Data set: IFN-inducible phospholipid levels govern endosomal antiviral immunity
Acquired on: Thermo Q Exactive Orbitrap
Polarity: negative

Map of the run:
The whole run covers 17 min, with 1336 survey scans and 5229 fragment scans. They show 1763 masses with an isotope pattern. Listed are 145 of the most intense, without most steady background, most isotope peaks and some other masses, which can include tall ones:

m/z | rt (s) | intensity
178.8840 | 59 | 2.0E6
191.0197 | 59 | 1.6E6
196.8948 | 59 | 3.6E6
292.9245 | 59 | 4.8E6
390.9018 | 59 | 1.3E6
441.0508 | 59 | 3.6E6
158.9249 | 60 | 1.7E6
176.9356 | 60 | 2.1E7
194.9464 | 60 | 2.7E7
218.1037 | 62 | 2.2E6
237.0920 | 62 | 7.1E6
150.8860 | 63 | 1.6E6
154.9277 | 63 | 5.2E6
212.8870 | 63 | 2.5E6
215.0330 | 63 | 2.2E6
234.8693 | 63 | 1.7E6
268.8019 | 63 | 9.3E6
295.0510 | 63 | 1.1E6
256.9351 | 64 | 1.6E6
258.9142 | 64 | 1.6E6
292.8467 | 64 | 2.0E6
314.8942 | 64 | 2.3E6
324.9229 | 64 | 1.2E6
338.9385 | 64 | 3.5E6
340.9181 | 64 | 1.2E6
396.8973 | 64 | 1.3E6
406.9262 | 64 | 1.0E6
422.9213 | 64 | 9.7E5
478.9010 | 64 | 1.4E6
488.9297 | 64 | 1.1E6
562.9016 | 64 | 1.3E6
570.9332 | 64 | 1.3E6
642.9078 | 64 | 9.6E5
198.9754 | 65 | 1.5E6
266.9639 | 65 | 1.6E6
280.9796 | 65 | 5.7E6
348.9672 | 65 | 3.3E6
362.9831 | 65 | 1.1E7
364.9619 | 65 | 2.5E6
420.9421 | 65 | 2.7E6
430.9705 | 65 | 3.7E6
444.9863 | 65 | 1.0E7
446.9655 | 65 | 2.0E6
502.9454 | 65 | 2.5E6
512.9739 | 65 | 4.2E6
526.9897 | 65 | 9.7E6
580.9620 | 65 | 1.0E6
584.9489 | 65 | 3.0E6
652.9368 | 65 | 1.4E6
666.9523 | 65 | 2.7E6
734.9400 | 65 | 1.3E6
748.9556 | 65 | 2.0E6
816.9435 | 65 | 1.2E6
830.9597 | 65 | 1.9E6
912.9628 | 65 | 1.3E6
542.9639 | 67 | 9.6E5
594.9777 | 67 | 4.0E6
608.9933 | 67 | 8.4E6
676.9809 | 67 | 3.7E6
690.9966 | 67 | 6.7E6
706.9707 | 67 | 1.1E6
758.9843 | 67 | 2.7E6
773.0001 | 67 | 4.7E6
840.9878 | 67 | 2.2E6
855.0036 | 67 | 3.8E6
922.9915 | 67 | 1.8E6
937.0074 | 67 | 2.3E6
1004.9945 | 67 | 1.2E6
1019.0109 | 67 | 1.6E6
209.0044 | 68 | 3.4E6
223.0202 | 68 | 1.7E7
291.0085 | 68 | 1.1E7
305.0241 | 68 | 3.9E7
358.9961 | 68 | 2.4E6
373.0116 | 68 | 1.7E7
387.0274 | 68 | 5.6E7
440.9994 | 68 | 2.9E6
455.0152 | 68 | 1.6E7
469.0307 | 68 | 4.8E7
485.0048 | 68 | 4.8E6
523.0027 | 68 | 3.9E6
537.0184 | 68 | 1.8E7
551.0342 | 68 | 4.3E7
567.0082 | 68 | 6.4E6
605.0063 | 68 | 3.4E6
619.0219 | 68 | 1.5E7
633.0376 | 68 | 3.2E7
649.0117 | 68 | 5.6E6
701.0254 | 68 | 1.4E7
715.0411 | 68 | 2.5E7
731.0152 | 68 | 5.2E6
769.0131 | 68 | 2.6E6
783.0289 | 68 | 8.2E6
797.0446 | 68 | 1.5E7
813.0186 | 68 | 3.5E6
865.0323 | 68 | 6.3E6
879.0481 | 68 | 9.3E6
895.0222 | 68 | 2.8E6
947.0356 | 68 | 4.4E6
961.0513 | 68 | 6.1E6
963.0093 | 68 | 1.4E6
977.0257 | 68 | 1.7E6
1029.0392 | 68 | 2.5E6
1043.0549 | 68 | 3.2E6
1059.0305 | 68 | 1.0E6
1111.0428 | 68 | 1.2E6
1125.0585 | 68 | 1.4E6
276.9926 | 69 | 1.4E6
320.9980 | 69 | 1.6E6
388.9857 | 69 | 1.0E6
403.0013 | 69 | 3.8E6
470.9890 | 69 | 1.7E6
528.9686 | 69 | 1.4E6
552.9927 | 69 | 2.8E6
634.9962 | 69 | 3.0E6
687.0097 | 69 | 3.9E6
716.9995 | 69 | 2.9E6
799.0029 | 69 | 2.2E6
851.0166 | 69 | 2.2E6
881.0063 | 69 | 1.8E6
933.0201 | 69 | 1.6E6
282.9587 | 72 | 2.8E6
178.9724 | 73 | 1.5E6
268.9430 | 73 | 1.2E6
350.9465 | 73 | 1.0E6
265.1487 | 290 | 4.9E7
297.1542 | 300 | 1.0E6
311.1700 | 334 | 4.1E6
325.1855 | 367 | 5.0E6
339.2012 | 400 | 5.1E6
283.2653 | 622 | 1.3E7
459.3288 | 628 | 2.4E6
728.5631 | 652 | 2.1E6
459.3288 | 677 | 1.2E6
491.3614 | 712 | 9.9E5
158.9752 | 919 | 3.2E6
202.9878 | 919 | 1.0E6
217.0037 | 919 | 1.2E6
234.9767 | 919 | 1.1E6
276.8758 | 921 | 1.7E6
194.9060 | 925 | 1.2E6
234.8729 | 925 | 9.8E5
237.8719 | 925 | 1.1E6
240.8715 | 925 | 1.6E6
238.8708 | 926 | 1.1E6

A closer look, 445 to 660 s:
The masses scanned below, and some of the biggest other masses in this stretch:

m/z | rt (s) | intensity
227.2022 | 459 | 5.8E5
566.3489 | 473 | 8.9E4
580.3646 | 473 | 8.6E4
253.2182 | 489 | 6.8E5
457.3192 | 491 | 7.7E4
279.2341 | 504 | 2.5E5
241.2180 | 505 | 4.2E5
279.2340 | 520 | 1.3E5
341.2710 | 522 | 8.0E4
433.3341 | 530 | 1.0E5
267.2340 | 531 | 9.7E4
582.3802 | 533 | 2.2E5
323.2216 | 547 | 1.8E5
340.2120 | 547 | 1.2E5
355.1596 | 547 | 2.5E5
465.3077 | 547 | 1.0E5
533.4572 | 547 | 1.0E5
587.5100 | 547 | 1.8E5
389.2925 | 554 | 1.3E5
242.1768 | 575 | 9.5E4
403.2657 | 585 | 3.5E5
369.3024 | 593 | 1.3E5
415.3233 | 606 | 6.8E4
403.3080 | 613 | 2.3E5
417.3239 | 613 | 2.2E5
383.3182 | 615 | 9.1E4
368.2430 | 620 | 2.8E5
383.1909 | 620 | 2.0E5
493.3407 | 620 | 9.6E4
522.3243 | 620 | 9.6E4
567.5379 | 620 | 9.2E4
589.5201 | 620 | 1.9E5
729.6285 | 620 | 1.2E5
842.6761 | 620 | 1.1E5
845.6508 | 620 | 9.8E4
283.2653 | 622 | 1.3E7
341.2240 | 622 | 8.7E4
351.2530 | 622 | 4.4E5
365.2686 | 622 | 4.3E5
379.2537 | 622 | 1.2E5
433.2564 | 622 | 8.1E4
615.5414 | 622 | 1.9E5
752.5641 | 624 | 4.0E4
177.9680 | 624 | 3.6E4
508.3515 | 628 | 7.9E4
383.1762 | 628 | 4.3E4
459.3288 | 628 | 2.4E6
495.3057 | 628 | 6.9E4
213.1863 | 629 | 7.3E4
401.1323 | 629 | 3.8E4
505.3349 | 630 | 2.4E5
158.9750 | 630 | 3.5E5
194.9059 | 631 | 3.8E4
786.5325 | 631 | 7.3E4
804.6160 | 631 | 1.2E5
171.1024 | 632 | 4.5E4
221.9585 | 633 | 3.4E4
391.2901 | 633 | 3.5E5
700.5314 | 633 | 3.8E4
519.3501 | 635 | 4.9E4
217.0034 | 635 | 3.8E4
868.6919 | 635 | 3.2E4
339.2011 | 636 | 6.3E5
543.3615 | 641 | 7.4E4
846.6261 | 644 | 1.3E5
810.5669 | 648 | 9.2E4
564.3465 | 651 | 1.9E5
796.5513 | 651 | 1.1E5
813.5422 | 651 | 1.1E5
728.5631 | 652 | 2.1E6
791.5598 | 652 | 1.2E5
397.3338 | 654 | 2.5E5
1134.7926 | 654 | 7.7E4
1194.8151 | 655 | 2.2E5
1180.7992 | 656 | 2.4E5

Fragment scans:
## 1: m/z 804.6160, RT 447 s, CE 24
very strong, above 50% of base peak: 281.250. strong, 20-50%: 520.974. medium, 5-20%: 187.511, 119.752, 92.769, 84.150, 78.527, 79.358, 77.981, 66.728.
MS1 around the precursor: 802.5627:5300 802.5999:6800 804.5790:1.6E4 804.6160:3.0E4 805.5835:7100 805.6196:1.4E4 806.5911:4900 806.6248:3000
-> A weak lead: PC O-34:1, C42H84NO7P, [M+CH3COO]-. Some main peaks are unassigned, so the spectrum may be mixed.

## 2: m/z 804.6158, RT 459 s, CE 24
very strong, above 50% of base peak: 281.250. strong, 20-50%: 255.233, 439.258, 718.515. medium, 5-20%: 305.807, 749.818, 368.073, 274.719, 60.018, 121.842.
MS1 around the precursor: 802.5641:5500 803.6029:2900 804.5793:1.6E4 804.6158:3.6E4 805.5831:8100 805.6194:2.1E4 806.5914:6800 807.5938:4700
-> A weak lead: PC O-35:1, C43H86NO7P, [M+HCOO]-. (p = 0.55)

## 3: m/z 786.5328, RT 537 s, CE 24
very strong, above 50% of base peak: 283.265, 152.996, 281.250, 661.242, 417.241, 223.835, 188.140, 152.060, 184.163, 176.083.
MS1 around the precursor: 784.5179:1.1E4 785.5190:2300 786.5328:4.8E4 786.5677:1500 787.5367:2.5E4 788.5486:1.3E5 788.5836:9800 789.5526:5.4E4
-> Tentative composition C42H77NO10P-. (p = 0.69) Class: Glycerophospholipids.

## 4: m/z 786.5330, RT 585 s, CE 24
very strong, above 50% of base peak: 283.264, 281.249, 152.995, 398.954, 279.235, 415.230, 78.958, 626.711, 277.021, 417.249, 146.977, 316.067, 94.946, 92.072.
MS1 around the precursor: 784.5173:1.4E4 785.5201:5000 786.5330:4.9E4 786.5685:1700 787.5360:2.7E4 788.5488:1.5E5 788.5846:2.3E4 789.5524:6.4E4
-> Tentative composition C42H77NO10P-. (p = 0.74) Class: Glycerophospholipids.

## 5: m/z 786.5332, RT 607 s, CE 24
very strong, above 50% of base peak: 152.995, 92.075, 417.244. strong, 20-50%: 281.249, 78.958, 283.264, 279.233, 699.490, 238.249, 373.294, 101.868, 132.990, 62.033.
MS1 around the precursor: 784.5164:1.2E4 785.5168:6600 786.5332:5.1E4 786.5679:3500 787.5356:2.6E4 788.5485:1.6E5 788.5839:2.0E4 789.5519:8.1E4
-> phosphatidylserine; PS 36:2; C42H78NO10P; [M-H]-.

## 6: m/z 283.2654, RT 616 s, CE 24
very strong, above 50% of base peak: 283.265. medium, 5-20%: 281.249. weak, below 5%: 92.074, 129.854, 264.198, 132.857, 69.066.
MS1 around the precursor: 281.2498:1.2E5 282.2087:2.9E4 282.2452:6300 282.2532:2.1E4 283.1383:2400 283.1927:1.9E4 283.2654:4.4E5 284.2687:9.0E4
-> Ion formula C18H35O2-; adduct and structure open. May be an in-source fragment.

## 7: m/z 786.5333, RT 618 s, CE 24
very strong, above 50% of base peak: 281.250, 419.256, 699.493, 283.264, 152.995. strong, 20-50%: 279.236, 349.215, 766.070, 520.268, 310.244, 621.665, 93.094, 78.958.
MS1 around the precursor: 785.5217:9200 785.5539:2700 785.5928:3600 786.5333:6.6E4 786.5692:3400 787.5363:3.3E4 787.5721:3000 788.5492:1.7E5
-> Level 3: PS 36:2 | C42H78NO10P | [M-H]-. Sum composition; the individual chains are not resolved.

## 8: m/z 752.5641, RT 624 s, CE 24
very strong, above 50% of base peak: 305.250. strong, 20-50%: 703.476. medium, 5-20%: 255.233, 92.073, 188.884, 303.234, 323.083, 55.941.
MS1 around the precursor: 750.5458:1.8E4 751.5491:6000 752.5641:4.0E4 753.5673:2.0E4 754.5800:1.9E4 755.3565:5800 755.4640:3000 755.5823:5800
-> A weak lead: PE O-38:4, C43H80NO7P, [M-H]-. A better scan would help confirm this. (p = 0.68)

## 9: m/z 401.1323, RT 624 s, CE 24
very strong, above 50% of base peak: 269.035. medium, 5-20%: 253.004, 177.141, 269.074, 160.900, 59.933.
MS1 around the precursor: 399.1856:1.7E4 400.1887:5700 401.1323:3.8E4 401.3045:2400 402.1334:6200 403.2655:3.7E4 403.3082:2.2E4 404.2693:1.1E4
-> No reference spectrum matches. Formula candidates: C15H21N4O9-, score 0.31.

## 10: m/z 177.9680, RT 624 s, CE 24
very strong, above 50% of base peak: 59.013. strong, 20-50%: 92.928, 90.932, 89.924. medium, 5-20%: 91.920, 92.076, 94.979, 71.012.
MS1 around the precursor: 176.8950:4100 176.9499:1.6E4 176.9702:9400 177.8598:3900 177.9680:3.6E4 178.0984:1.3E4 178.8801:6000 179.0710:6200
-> Reads as inorganic or metal-containing ion. (p = 0.80)

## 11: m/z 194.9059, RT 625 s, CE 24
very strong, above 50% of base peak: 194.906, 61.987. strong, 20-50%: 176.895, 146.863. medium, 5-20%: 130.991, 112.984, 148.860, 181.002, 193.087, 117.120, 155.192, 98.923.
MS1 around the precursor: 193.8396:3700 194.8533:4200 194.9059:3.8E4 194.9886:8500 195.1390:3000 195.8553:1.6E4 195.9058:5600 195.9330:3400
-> Reads as inorganic or metal-containing ion. (p = 0.80)

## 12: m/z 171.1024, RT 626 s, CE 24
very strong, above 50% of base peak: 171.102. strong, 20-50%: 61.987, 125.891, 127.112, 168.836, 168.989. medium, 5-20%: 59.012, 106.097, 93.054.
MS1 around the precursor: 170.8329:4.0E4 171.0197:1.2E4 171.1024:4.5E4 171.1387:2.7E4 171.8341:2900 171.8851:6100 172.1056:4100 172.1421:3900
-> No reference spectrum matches. No confident formula. Neutral losses: CO2 to 127.112. The spectrum may be mixed.

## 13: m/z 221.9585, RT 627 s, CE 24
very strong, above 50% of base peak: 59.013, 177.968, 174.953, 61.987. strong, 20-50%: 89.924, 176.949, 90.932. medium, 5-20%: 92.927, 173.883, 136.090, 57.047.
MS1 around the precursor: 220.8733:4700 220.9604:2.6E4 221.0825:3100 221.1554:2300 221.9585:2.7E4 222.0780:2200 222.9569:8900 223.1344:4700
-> Reads as inorganic or metal-containing ion. (p = 0.80)

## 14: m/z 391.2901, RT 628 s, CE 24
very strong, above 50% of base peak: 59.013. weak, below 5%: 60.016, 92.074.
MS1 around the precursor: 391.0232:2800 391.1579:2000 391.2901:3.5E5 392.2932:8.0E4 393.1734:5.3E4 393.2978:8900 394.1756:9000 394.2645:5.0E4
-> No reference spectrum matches. Formula candidates: C21H43O4S-, score 0.18.

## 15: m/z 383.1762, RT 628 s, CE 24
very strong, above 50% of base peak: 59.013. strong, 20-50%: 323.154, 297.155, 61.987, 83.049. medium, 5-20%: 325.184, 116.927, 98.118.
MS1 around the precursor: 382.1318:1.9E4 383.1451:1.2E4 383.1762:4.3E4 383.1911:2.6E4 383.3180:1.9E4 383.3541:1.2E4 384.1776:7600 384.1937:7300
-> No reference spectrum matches. Formula candidates: C25H23N2O2-, score 0.32. Neutral losses: C2H4O2 to 323.154. The spectrum may be mixed.

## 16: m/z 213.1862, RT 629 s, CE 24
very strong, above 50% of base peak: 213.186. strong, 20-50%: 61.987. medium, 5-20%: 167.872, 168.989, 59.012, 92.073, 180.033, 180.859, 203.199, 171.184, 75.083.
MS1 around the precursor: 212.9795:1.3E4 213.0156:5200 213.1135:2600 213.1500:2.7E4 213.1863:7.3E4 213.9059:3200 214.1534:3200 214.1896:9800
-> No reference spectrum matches. No confident formula.

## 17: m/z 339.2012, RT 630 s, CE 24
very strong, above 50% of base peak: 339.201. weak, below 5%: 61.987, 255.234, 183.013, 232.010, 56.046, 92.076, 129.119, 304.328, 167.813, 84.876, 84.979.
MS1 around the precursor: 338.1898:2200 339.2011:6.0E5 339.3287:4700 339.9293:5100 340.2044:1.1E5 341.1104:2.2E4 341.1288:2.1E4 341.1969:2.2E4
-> Tentative composition C19H31O3S-. A better scan would help confirm this.

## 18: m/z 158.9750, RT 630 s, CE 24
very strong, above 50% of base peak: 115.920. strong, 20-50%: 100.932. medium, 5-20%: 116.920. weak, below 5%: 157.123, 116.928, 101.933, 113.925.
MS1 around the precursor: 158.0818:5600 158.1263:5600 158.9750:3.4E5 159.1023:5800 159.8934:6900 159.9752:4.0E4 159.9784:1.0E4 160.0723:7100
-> Reads as inorganic or metal-containing ion. (p = 0.80)

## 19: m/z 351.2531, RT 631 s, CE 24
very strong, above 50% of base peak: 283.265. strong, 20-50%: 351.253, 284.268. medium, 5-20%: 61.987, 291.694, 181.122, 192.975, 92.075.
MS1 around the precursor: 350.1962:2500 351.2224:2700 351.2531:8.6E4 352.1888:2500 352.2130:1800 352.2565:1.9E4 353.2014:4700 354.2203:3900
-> This mass peaks at the same time as that of scan 6, and together they fit one molecule, C18H36O2, as [M-H]- there and [M-H+HCOONa]- here. Without that clue: Tentative composition C21H35O4-. (p = 0.51)

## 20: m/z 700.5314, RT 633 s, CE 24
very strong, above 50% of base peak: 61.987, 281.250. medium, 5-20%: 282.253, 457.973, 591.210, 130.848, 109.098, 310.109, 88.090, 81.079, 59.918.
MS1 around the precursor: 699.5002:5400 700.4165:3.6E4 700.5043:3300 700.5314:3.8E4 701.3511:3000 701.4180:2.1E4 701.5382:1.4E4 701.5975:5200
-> Tentative composition C39H75NO7P-. (p = 0.55) The spectrum may be mixed.

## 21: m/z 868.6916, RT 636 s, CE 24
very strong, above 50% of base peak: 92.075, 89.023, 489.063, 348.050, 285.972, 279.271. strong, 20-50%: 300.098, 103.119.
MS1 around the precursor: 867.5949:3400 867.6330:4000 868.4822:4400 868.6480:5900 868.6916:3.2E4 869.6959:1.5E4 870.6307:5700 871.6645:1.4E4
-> Tentative composition C50H94NO10-. Some main peaks are unassigned, so the spectrum may be mixed.

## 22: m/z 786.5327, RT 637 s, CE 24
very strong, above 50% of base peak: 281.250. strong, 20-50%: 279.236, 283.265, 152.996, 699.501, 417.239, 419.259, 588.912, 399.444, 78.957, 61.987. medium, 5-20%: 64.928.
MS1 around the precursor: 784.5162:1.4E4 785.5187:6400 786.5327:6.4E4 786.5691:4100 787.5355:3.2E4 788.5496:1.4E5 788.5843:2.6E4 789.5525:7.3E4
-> [M-H]- of PS 36:2, C42H78NO10P (rule-based lipid annotation). Only the total of carbons and double bonds is known.

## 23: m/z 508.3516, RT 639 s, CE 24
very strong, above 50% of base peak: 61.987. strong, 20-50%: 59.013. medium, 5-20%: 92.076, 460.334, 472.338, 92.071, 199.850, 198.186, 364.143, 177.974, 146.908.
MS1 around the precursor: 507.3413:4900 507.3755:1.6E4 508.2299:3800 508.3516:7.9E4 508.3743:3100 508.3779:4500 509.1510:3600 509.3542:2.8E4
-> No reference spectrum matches. No confident formula.

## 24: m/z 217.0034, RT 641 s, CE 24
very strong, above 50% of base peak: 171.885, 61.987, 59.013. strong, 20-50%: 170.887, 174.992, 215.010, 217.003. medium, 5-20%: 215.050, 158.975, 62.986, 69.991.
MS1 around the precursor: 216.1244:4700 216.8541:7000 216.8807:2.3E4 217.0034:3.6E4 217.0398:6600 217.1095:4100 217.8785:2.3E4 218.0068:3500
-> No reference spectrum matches. No confident formula. Neutral losses: C2H2O to 174.992. The spectrum may be mixed.

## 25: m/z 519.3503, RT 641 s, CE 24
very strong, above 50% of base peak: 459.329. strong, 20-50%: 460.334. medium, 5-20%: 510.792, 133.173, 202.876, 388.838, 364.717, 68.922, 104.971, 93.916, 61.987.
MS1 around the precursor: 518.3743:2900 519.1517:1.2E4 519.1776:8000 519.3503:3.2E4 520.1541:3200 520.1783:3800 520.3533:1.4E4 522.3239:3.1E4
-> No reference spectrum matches. Formula candidates: C34H47O4-, score 0.12. Neutral losses: C2H4O2 to 459.329.

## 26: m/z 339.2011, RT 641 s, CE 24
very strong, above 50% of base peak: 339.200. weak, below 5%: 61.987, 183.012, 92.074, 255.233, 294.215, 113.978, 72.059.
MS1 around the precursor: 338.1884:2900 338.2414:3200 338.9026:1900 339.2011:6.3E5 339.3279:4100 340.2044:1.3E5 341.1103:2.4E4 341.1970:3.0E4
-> Tentative composition C19H31O3S-.

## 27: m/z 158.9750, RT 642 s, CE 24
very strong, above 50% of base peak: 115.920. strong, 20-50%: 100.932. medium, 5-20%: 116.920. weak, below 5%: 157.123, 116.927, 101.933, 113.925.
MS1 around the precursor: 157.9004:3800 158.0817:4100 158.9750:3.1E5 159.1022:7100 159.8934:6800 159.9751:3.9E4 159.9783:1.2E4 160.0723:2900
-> Reads as inorganic or metal-containing ion. (p = 0.80)

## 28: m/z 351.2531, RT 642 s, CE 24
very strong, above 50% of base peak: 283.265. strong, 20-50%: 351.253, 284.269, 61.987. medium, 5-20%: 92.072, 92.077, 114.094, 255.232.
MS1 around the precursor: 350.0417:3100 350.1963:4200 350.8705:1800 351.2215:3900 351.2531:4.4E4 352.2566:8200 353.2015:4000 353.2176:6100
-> This mass peaks at the same time as that of scan 6, and the two masses fit one molecule, C18H36O2, as [M-H]- there and [M-H+HCOONa]- here. That would make the ion C19H36NaO4-.

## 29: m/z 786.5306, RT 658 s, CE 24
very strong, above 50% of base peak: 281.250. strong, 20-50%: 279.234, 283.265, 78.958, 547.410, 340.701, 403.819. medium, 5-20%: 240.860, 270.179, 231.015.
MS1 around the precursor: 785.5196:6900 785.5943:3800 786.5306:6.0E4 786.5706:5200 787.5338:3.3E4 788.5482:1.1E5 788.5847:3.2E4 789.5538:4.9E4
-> Tentative composition C42H77NO10P-. (p = 0.69)

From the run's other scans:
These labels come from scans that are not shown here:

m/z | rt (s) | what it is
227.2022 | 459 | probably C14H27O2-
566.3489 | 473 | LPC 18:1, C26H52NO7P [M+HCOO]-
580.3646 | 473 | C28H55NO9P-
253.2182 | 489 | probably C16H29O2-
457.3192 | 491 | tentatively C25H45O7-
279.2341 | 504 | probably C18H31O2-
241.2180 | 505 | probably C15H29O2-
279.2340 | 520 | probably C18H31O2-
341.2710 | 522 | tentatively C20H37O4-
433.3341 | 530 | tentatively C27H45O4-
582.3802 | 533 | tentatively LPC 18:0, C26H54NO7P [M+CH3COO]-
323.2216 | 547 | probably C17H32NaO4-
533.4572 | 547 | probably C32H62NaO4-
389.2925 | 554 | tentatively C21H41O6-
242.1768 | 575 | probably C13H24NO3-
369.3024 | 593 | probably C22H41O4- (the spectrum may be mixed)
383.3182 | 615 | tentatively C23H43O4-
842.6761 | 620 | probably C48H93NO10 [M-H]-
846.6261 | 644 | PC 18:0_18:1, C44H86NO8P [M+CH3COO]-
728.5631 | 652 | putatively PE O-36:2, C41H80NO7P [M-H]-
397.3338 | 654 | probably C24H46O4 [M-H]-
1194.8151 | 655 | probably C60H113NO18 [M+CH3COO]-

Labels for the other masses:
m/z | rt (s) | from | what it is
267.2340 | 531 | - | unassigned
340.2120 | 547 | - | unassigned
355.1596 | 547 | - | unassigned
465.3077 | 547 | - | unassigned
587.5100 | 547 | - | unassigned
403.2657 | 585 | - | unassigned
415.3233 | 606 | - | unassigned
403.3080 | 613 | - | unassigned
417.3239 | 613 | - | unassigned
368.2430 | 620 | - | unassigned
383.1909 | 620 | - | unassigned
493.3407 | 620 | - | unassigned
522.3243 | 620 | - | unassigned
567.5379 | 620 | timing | probably [2M-H]- of the molecule that gives 283.2653 (C18H36O2)
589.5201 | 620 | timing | probably [2M+Na-2H]- of the molecule that gives 283.2653 (C18H36O2)
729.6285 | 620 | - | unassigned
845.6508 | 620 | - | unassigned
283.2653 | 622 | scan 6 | probably C18H35O2-, which with 365.2686, 567.5379 and 589.5201 fits [M-H]- of C18H36O2
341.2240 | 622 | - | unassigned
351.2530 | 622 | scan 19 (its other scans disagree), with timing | tentatively C21H35O4-, though it may just be [M-H+HCOONa]- of the molecule that gives 283.2653 (C18H36O2)
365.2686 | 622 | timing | probably [M-H+CH3COONa]- of the molecule that gives 283.2653 (C18H36O2)
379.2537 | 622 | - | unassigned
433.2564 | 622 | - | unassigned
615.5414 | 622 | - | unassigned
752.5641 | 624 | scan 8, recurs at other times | tentatively PE O-38:4, C43H80NO7P [M-H]- (perhaps background, or a peak's tail)
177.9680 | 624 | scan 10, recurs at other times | probably an inorganic or metal-containing ion (perhaps background, or a peak's tail)
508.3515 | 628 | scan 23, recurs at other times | unassigned (perhaps background, or a peak's tail)
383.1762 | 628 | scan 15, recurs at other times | unassigned (perhaps background, or a peak's tail)
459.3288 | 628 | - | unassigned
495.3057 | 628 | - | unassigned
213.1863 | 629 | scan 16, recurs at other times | unassigned (perhaps background, or a peak's tail)
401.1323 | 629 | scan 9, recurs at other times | unassigned (perhaps background, or a peak's tail)
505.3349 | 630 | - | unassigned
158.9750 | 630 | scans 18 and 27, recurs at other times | probably an inorganic or metal-containing ion (perhaps background, or a peak's tail)
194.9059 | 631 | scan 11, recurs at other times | probably an inorganic or metal-containing ion (perhaps background, or a peak's tail)
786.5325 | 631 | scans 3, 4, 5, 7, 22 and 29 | PS 36:2, C42H78NO10P [M-H]-
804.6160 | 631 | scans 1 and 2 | tentatively PC O-34:1, C42H84NO7P [M+CH3COO]- (the spectrum may be mixed)
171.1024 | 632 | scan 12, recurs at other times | unassigned (perhaps background, or a peak's tail)
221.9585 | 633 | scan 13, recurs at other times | probably an inorganic or metal-containing ion (perhaps background, or a peak's tail)
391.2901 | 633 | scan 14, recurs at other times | unassigned (perhaps background, or a peak's tail)
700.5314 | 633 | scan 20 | tentatively C39H75NO7P- (the spectrum may be mixed)
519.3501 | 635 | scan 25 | unassigned
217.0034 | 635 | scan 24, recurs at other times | unassigned (perhaps background, or a peak's tail)
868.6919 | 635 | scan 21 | tentatively C50H94NO10- (the spectrum may be mixed)
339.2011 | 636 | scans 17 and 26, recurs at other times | tentatively C19H31O3S- (perhaps background, or a peak's tail)
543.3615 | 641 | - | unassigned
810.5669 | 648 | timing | probably [M-H+CH3COONa]- of the molecule that gives 728.5631 (putatively PE O-36:2)
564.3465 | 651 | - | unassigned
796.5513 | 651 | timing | probably [M-H+HCOONa]- of the molecule that gives 728.5631 (putatively PE O-36:2)
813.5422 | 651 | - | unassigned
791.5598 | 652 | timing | probably [M+NO3]- of the molecule that gives 728.5631 (putatively PE O-36:2)
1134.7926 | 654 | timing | probably [M-H]- of the molecule that gives 1194.8151 (C60H113NO18)
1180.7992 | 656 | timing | probably [M+HCOO]- of the molecule that gives 1194.8151 (C60H113NO18)

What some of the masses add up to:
- At 622 s, 4 masses probably come from one molecule, C18H36O2: 283.2653 [M-H]-, 365.2686 [M-H+CH3COONa]-, 567.5379 [2M-H]- and 589.5201 [2M+Na-2H]-.
- At 652 s, 4 masses probably come from one molecule, putatively PE O-36:2 (C41H80NO7P): 728.5631 [M-H]-, 791.5598 [M+NO3]-, 796.5513 [M-H+HCOONa]- and 810.5669 [M-H+CH3COONa]-.
- At 655 s, 3 masses probably come from one molecule, C60H113NO18: 1194.8151 [M+CH3COO]-, 1134.7926 [M-H]- and 1180.7992 [M+HCOO]-.